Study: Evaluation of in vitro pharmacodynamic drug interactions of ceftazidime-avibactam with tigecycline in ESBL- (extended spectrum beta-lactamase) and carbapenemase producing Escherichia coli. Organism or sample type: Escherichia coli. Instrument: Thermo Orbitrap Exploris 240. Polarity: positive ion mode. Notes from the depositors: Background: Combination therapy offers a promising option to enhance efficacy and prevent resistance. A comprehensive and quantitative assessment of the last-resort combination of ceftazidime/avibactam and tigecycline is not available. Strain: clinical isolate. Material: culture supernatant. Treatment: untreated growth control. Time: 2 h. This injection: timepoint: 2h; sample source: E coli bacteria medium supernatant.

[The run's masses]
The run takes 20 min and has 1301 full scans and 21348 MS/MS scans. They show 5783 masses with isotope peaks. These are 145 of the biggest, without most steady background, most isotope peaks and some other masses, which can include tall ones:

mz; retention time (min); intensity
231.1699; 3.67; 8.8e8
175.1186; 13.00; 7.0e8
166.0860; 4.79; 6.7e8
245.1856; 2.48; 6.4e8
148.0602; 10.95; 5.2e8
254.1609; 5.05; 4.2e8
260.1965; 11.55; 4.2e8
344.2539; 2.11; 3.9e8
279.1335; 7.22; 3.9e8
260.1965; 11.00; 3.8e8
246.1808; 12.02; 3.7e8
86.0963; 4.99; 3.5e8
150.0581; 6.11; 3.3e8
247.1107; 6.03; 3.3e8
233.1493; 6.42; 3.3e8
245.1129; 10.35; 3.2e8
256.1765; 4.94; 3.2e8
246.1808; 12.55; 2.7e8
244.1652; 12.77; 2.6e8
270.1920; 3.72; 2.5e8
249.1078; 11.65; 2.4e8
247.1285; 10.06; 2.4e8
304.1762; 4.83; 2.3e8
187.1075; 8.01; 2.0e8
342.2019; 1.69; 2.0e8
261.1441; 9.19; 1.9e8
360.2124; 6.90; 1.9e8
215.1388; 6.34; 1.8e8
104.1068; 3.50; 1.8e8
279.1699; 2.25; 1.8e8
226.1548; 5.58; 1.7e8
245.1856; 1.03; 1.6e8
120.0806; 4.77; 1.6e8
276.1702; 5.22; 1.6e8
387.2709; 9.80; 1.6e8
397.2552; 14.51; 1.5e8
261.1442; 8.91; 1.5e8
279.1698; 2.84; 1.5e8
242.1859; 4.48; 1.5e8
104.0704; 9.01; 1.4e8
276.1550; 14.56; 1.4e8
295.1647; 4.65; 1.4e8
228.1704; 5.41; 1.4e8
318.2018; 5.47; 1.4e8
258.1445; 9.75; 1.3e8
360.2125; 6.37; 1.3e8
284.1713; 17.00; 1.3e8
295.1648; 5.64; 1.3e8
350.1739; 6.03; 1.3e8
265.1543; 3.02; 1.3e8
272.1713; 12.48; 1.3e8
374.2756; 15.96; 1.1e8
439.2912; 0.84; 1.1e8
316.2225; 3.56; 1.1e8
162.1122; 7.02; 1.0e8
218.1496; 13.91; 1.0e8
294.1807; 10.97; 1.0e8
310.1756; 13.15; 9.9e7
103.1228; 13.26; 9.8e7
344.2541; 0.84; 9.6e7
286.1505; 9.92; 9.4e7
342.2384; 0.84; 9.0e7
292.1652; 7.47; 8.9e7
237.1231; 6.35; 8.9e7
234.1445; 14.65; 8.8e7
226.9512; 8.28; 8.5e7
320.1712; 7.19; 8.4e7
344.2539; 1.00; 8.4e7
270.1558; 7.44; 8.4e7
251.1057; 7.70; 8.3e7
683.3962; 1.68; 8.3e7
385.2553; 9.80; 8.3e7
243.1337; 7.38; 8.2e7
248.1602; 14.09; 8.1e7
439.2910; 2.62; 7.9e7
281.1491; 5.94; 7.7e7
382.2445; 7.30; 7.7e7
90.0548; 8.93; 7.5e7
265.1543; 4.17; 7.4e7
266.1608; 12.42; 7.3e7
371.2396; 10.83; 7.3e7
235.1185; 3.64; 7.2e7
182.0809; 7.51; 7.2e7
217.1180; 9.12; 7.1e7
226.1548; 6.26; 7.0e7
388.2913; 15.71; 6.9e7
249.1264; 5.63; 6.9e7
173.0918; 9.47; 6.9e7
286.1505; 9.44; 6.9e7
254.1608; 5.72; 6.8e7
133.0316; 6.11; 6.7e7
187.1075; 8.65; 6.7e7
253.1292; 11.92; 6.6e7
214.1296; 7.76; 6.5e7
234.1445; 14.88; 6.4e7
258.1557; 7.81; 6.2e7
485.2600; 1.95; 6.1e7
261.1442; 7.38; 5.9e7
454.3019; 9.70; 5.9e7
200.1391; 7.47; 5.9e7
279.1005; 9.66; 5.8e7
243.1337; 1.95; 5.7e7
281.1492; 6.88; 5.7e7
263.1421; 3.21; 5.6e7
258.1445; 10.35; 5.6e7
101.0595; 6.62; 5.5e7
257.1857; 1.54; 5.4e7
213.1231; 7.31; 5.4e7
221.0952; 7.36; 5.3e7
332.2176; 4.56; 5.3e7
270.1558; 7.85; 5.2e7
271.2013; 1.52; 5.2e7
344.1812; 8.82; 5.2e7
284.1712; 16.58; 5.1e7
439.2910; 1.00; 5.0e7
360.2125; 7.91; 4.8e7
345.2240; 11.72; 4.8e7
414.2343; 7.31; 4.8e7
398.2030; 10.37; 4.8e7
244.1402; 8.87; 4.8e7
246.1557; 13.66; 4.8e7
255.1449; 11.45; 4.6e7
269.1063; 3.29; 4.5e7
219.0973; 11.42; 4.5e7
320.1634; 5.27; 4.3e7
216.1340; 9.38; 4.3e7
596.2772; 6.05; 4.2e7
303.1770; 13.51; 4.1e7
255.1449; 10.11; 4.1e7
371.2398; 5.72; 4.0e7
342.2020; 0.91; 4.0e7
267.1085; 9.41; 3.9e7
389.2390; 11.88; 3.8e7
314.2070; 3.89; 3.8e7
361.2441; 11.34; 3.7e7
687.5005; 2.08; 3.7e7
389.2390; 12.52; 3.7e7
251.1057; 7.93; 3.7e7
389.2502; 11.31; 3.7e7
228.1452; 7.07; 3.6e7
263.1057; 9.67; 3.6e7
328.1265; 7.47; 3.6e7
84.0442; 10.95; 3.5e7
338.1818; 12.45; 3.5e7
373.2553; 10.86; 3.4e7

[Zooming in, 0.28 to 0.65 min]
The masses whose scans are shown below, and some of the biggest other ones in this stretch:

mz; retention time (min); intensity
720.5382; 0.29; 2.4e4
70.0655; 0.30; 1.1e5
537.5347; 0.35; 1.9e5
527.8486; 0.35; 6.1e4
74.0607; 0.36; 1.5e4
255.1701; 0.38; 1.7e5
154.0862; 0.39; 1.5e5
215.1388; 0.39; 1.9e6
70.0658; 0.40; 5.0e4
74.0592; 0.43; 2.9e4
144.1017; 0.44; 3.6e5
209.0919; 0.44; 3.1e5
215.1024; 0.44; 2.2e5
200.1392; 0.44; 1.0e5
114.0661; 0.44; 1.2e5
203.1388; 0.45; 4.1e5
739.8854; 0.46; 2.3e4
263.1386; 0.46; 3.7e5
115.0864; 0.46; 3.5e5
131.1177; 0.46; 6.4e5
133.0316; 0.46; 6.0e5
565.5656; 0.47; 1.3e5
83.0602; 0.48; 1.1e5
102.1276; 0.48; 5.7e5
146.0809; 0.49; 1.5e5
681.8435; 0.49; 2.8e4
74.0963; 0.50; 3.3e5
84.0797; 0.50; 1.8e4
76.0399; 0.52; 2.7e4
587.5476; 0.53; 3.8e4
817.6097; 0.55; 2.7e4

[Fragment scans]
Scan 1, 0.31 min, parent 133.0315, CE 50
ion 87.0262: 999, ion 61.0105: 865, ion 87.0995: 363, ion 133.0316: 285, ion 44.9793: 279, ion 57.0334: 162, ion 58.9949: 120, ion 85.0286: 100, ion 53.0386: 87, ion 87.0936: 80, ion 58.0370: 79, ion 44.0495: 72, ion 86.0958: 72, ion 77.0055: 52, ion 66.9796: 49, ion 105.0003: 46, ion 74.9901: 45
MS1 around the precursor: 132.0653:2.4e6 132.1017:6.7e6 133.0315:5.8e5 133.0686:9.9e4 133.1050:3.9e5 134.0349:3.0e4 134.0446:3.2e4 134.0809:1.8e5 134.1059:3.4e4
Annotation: C5H9O2S+; most likely C5H8O2S as [M+H]+. No structure assigned.
Annotated peaks:
44.9793: CHS+
53.0386: C4H5+
57.0334: C3H5O+
58.9949: C2H3S+
61.0105: C2H5S+
74.9901: C2H3OS+
77.0055: C2H5OS+
85.0286: C4H5O2+
87.0262: C4H7S+
105.0003: C3H5O2S+
133.0316: C5H9O2S+ precursor
Chance of each structure for C5H8O2S [M+H]+:
3-methylsulfanyloxolan-2-one, CSC1CCOC1=O, p=19%
other, p=81%

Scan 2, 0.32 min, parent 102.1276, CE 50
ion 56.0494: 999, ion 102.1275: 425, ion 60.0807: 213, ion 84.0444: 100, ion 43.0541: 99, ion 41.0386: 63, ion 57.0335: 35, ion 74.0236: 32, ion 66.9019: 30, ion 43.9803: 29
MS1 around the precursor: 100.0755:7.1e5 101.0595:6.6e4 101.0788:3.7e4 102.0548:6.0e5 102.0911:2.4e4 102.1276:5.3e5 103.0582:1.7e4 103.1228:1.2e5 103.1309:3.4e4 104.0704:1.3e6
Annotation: C6H16N+; most likely C6H15N as [M+H]+. No structure assigned. The spectrum may be mixed.

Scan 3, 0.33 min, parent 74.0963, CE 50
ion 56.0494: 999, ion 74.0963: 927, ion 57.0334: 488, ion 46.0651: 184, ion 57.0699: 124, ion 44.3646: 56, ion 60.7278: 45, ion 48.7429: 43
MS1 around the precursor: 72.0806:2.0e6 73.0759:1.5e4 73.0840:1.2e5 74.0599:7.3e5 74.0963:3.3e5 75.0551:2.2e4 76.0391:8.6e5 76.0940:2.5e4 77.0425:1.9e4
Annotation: C4H12N+; most likely C4H11N as [M+H]+. No structure assigned. The spectrum may be mixed.

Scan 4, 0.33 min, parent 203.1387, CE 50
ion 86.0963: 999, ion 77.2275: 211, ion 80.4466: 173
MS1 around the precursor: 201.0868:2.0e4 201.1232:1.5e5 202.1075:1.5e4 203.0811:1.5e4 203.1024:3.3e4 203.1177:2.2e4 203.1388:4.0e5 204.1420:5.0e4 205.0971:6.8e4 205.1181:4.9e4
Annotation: C9H19N2O3+; most likely C9H18N2O3 as [M+H]+. No structure assigned. Likely class: Carboxylic acids and derivatives. This scan alone may not settle the call.
Annotated peaks:
86.0963: C5H12N+
Chance of each structure for C9H18N2O3 [M+H]+:
Ala-Leu, CC(C)CC(NC(=O)C(C)N)C(=O)O, p=48%
Ala-Ile, CCC(C)C(NC(=O)C(C)N)C(=O)O, p=9%
other, p=43%

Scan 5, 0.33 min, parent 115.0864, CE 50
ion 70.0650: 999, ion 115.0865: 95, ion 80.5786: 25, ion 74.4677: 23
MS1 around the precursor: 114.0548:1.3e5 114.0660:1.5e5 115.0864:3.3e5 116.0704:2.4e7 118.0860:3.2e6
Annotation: The ion is C5H11N2O+. Likely class: Carboxylic acids and derivatives. This scan alone may not settle the call.
Annotated peaks:
70.0650: C4H8N+
115.0865: C5H11N2O+ precursor
Chance of each structure:
3-aminopiperidin-2-one, NC1CCCNC1=O as [M+H]+, p=31%
Ornithine, NCCCC(N)C(=O)O as [M+H-H2O]+, p=25%
prolinamide, NC(=O)C1CCCN1 as [M+H]+, p=6%
other, p=38%

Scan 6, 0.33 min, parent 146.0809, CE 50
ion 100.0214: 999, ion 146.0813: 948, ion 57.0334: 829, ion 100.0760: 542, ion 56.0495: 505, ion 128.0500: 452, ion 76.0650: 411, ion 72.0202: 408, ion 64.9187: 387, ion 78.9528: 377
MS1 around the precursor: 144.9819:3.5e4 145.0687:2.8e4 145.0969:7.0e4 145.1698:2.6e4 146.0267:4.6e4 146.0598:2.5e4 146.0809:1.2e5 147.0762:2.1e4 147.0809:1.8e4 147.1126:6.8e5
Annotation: Best ion formula, uncertain: C6H12NO3+.

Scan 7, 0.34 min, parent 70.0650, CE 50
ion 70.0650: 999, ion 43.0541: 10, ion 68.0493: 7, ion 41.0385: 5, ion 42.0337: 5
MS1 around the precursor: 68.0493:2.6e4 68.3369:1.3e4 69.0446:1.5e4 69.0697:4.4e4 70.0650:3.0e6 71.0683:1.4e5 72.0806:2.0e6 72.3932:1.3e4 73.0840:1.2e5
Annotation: C4H8N+; most likely C4H7N as [M+H]+. No structure assigned.
Annotated peaks:
41.0385: C3H5+
42.0337: C2H4N+
43.0541: C3H7+
70.0650: C4H8N+ precursor
Chance of each structure for C4H7N [M+H]+:
1-Pyrroline, C1=NCCC1, p=20%
other, p=80%

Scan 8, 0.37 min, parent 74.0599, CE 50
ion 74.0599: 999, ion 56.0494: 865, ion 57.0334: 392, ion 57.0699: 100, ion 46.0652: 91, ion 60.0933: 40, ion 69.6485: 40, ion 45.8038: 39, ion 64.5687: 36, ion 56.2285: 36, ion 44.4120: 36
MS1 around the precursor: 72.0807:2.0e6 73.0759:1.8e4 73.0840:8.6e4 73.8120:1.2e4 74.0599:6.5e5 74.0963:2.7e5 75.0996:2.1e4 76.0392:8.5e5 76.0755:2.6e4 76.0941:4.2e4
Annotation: C3H8NO+; most likely C3H7NO as [M+H]+. No structure assigned.
Annotated peaks:
46.0652: C2H8N+
56.0494: C3H6N+
57.0334: C3H5O+
74.0599: C3H8NO+ precursor
Chance of each structure for C3H7NO [M+H]+:
Aminoacetone, CC(=O)CN, p=39%
Propanamide, CCC(N)=O, p=9%
2-aminoprop-2-en-1-ol, C=C(N)CO, p=3%
other, p=49%

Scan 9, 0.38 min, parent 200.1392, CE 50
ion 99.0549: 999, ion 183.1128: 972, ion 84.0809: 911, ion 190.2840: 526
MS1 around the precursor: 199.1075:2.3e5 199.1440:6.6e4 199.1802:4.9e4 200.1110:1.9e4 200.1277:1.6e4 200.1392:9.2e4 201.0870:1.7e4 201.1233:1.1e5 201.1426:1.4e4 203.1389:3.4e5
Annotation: The ion is C9H18N3O2+.
Annotated peaks:
84.0809: C5H10N+
99.0549: C4H7N2O+
183.1128: C9H15N2O2+
Chance of each structure for C9H17N3O2 [M+H]+:
3-(4-aminobutyl)-6-methylpiperazine-2,5-dione, CC1NC(=O)C(CCCCN)NC1=O, p=10%
other, p=90%

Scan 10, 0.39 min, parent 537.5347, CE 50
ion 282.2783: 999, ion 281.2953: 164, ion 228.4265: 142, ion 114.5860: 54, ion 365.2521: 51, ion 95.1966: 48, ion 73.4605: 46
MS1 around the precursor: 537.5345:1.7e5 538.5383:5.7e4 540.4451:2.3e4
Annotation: C34H69N2O2+; most likely C34H68N2O2 as [M+H]+. No structure assigned. Likely class: Fatty Acyls.
Annotated peaks:
281.2953: C18H37N2+
282.2783: C18H36NO+
Chance of each structure for C34H68N2O2 [M+H]+:
N-[2-(hexadecanoylamino)ethyl]hexadecanamide, CCCCCCCCCCCCCCCC(=O)NCCNC(=O)CCCCCCCCCCCCCCC, p=46%
2-hexyl-N-[2-(2-hexyldecanoylamino)ethyl]decanamide, CCCCCCCCC(CCCCCC)C(=O)NCCNC(=O)C(CCCCCC)CCCCCCCC, p=5%
other, p=49%

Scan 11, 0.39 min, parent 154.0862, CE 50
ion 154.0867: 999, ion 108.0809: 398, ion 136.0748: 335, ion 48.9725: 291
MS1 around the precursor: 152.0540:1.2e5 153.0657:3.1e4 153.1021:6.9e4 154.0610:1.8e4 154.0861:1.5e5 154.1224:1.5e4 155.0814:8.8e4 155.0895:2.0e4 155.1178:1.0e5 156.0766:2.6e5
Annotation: C8H12NO2+; most likely C8H11NO2 as [M+H]+. No structure assigned.
Annotated peaks:
108.0809: C7H10N+
136.0748: C8H10NO+
154.0867: C8H12NO2+ precursor

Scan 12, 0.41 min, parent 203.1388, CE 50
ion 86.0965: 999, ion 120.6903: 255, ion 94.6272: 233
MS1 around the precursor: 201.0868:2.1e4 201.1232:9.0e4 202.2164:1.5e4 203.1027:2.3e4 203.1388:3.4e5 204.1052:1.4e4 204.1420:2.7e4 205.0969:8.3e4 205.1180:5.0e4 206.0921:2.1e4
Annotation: C9H19N2O3+; most likely C9H18N2O3 as [M+H]+. No structure assigned. Likely class: Carboxylic acids and derivatives. This scan alone may not settle the call.
Annotated peaks:
86.0965: C5H12N+
Chance of each structure for C9H18N2O3 [M+H]+:
Ala-Leu, CC(C)CC(NC(=O)C(C)N)C(=O)O, p=48%
Ala-Ile, CCC(C)C(NC(=O)C(C)N)C(=O)O, p=9%
other, p=43%

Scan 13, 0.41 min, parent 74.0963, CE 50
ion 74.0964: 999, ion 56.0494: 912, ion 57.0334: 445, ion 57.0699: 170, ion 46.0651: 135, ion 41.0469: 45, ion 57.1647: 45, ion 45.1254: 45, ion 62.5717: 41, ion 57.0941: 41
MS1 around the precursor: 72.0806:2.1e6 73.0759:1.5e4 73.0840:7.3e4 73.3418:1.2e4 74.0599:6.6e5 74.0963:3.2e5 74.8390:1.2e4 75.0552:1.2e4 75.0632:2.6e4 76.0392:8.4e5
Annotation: C4H12N+; most likely C4H11N as [M+H]+. No structure assigned. The spectrum may be mixed.

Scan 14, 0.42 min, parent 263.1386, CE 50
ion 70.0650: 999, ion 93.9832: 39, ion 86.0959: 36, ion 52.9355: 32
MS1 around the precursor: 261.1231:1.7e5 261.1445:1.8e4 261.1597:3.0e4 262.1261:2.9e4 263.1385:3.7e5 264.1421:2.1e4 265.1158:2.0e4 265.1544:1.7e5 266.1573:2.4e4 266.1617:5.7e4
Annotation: C14H19N2O3+; most likely C14H18N2O3 as [M+H]+. No structure assigned. This scan alone may not settle the call.
Annotated peaks:
70.0650: C4H8N+

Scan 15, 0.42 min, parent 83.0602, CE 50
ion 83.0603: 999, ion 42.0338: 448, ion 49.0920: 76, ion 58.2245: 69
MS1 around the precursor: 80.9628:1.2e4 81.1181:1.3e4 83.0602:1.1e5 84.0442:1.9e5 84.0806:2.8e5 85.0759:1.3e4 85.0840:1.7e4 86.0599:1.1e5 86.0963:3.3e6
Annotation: The ion is C4H7N2+. This scan alone may not settle the call.
Annotated peaks:
42.0338: C2H4N+
83.0603: C4H7N2+ precursor

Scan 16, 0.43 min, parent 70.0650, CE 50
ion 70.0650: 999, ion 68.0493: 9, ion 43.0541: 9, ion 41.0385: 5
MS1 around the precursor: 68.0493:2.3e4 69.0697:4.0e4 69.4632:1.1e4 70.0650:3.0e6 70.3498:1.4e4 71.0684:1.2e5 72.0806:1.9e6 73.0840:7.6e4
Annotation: The ion is C4H8N+.
Annotated peaks:
41.0385: C3H5+
43.0541: C3H7+
70.0650: C4H8N+ precursor

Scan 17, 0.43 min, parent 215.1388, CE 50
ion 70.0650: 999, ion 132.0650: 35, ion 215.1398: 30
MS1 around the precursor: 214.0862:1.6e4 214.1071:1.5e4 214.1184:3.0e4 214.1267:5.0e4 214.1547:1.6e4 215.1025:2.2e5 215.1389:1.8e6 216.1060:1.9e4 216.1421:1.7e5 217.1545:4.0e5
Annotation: [M+H]+ of C10H18N2O3; probably H-Pro-Val-OH, CC(C)C(NC(=O)C1CCCN1)C(=O)O or a near isomer. Likely class: Carboxylic acids and derivatives.
Annotated peaks:
70.0650: C4H8N+
215.1398: C10H19N2O3+ precursor

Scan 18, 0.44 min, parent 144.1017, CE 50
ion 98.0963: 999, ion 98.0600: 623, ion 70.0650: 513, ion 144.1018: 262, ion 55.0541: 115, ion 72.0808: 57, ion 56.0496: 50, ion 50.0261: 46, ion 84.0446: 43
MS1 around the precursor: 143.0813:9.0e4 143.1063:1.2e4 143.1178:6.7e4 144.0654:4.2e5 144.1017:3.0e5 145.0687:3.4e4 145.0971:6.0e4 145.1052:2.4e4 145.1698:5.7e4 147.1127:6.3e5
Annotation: The ion is C7H14NO2+.
Annotated peaks:
55.0541: C4H7+
56.0496: C3H6N+
70.0650: C4H8N+
72.0808: C4H10N+
84.0446: C4H6NO+
98.0600: C5H8NO+
98.0963: C6H12N+
144.1018: C7H14NO2+ precursor

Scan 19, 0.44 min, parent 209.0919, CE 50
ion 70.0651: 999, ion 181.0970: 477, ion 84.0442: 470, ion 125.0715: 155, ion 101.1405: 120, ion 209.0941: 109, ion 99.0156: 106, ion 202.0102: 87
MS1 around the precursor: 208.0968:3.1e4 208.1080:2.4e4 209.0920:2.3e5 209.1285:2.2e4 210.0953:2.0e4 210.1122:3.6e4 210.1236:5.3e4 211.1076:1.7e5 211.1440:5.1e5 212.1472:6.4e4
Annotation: The ion is C10H13N2O3+. Likely class: Carboxylic acids and derivatives.
Annotated peaks:
70.0651: C4H8N+
84.0442: C4H6NO+
125.0715: C6H9N2O+
181.0970: C9H13N2O2+
209.0941: C10H13N2O3+ precursor
Chance of each structure:
1,7-diazatricyclo[7.3.0.03,7]dodecane-2,6,8-trione, O=C1C2CCC(=O)N2C(=O)C2CCCN12 as [M+H]+, p=21%
Cyclo(Pro-Glu), O=C(O)CCC1NC(=O)C2CCCN2C1=O as [M+H-H2O]+, p=10%
PyroGlu-Pro, O=C1CCC(C(=O)N2CCCC2C(=O)O)N1 as [M+H-H2O]+, p=6%
other, p=63%

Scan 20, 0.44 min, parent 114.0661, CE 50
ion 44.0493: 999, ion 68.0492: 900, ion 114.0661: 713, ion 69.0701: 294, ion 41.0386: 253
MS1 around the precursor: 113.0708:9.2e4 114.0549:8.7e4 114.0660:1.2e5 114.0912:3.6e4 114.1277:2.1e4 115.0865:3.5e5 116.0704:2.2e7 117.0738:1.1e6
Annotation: C4H8N3O+; most likely C4H7N3O as [M+H]+. No structure assigned. The spectrum may be mixed.
Annotated peaks:
41.0386: C3H5+
44.0493: C2H6N+
114.0661: C4H8N3O+ precursor
Chance of each structure for C4H7N3O [M+H]+:
Creatinine, CN1CC(=O)NC1=N, p=14%
other, p=86%

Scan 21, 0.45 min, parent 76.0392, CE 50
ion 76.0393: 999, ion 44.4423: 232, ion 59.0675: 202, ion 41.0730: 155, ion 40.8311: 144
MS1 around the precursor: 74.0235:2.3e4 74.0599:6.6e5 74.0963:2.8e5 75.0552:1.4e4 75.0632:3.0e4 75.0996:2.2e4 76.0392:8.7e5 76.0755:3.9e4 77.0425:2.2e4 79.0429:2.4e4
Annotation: Best ion formula, uncertain: C2H6NO2+. This scan alone may not settle the call.

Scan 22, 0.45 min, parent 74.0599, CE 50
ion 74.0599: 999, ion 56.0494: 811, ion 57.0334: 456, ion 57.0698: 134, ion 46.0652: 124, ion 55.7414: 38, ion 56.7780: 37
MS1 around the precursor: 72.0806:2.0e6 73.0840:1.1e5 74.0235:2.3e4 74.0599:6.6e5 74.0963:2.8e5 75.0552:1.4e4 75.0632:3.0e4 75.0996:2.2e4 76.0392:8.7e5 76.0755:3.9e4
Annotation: C3H8NO+; most likely C3H7NO as [M+H]+. No structure assigned.
Annotated peaks:
46.0652: C2H8N+
56.0494: C3H6N+
57.0334: C3H5O+
74.0599: C3H8NO+ precursor
Chance of each structure for C3H7NO [M+H]+:
Aminoacetone, CC(=O)CN, p=39%
Propanamide, CCC(N)=O, p=9%
2-aminoprop-2-en-1-ol, C=C(N)CO, p=3%
other, p=49%

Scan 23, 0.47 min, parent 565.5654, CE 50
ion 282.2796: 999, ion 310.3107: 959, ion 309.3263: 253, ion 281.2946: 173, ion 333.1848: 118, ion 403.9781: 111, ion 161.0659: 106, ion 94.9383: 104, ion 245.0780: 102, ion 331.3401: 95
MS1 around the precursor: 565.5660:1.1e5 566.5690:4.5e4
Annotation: [M+H]+ of C36H72N2O2; a weak lead is N-[2-(hexadecanoylamino)ethyl]octadecanamide, CCCCCCCCCCCCCCCCCC(=O)NCCNC(=O)CCCCCCCCCCCCCCC or something close to it.
Annotated peaks:
281.2946: C18H37N2+
282.2796: C18H36NO+
309.3263: C20H41N2+
310.3107: C20H40NO+
Chance of each structure for C36H72N2O2 [M+H]+:
N-[2-(hexadecanoylamino)ethyl]octadecanamide, CCCCCCCCCCCCCCCCCC(=O)NCCNC(=O)CCCCCCCCCCCCCCC, p=41%
other, p=59%

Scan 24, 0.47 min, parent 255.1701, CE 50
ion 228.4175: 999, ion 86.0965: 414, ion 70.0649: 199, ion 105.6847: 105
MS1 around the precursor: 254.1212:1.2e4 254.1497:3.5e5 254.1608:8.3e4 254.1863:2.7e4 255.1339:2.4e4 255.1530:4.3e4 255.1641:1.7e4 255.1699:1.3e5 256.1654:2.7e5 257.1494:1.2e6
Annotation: Best ion formula, uncertain: C13H23N2O3+. Much of the strong signal is not assigned to this ion.

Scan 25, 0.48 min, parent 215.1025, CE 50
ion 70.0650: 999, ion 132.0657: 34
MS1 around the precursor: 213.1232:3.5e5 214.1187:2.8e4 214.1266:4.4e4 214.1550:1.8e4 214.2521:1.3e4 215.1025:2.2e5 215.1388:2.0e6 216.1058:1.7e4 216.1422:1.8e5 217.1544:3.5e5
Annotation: C9H15N2O4+; most likely C9H14N2O4 as [M+H]+. No structure assigned. Likely class: Carboxylic acids and derivatives. The spectrum may be mixed.
Annotated peaks:
70.0650: C4H8N+

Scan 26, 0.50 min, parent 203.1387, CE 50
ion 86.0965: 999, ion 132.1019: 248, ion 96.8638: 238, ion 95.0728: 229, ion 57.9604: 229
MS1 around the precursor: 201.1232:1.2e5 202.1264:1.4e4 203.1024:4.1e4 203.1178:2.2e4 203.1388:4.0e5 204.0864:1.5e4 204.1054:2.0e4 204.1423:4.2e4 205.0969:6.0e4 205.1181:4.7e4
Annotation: C9H19N2O3+; most likely C9H18N2O3 as [M+H]+. No structure assigned. Likely class: Carboxylic acids and derivatives.
Annotated peaks:
86.0965: C5H12N+
132.1019: C6H14NO2+
Chance of each structure for C9H18N2O3 [M+H]+:
Ala-Ile, CCC(C)C(NC(=O)C(C)N)C(=O)O, p=42%
Ala-Leu, CC(C)CC(NC(=O)C(C)N)C(=O)O, p=7%
other, p=51%

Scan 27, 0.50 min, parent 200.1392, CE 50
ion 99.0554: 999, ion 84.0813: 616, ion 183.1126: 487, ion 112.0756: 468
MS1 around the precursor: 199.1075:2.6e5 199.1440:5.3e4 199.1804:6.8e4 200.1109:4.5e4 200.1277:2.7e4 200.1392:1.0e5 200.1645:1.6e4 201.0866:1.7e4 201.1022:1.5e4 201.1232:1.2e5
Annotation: The ion is C9H18N3O2+.
Annotated peaks:
84.0813: C5H10N+
99.0554: C4H7N2O+
112.0756: C6H10NO+
183.1126: C9H15N2O2+

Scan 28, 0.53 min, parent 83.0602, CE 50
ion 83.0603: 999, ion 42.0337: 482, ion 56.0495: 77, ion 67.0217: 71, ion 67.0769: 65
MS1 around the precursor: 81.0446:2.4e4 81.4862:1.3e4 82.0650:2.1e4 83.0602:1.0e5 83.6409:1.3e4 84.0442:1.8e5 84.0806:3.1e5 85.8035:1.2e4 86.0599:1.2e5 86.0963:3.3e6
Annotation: The ion is C4H7N2+. Likely class: Azoles.
Annotated peaks:
42.0337: C2H4N+
56.0495: C3H6N+
83.0603: C4H7N2+ precursor

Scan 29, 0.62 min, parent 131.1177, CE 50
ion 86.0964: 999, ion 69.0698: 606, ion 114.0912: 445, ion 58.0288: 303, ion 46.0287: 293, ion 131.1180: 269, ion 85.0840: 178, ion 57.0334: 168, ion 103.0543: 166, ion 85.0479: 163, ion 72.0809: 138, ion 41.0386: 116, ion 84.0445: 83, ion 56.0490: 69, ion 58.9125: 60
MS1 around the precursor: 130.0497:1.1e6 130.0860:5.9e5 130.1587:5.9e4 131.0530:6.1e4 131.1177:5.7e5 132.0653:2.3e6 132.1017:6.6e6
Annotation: C6H15N2O+; most likely C6H14N2O as [M+H]+. No structure assigned. Likely class: Carboxylic acids and derivatives.
Annotated peaks:
41.0386: C3H5+
46.0287: CH4NO+
56.0490: C3H6N+
57.0334: C3H5O+
58.0288: C2H4NO+
69.0698: C5H9+
72.0809: C4H10N+
86.0964: C5H12N+
114.0912: C6H12NO+
131.1180: C6H15N2O+ precursor
Chance of each structure for C6H14N2O [M+H]+:
N-(5-aminopentyl)formamide, NCCCCCNC=O, p=45%
other, p=55%

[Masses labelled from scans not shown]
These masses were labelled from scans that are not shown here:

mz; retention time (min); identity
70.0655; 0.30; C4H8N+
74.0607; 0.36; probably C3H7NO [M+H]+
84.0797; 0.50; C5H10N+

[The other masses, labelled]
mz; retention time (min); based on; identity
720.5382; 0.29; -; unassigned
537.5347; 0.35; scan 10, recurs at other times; probably C34H68N2O2 [M+H]+ (perhaps background, or a peak's tail)
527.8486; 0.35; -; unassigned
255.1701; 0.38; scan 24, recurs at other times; tentatively C13H23N2O3+ (the spectrum may be mixed) (perhaps background, or a peak's tail)
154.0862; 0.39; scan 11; probably C8H11NO2 [M+H]+
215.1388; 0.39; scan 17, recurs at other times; likely H-Pro-Val-OH or an isomer, C10H18N2O3 [M+H]+ (perhaps background, or a peak's tail)
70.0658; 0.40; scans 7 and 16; probably C4H7N [M+H]+
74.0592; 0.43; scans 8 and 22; probably C3H7NO [M+H]+
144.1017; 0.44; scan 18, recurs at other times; C7H14NO2+ (perhaps background, or a peak's tail)
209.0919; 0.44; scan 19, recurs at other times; C10H13N2O3+ (perhaps background, or a peak's tail)
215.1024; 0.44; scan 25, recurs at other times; probably C9H14N2O4 [M+H]+ (the spectrum may be mixed) (perhaps background, or a peak's tail)
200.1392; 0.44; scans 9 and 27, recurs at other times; C9H18N3O2+ (perhaps background, or a peak's tail)
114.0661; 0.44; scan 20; probably C4H7N3O [M+H]+ (the spectrum may be mixed)
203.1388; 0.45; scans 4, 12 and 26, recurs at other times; probably C9H18N2O3 [M+H]+ (perhaps background, or a peak's tail)
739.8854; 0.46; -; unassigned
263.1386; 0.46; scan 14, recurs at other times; probably C14H18N2O3 [M+H]+ (perhaps background, or a peak's tail)
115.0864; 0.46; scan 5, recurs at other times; probably C5H11N2O+ (perhaps background, or a peak's tail)
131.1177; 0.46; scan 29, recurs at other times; probably C6H14N2O [M+H]+ (perhaps background, or a peak's tail)
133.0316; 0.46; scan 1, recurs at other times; probably C5H8O2S [M+H]+ (perhaps background, or a peak's tail)
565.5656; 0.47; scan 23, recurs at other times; tentatively N-[2-(hexadecanoylamino)ethyl]octadecanamide or an isomer, C36H72N2O2 [M+H]+, usually a lab contaminant (perhaps background, or a peak's tail)
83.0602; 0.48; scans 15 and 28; probably C4H7N2+
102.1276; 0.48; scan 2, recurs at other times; probably C6H15N [M+H]+ (the spectrum may be mixed) (perhaps background, or a peak's tail)
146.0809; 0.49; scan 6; tentatively C6H12NO3+
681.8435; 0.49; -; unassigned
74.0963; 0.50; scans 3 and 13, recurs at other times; probably C4H11N [M+H]+ (the spectrum may be mixed) (perhaps background, or a peak's tail)
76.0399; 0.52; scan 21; tentatively C2H6NO2+
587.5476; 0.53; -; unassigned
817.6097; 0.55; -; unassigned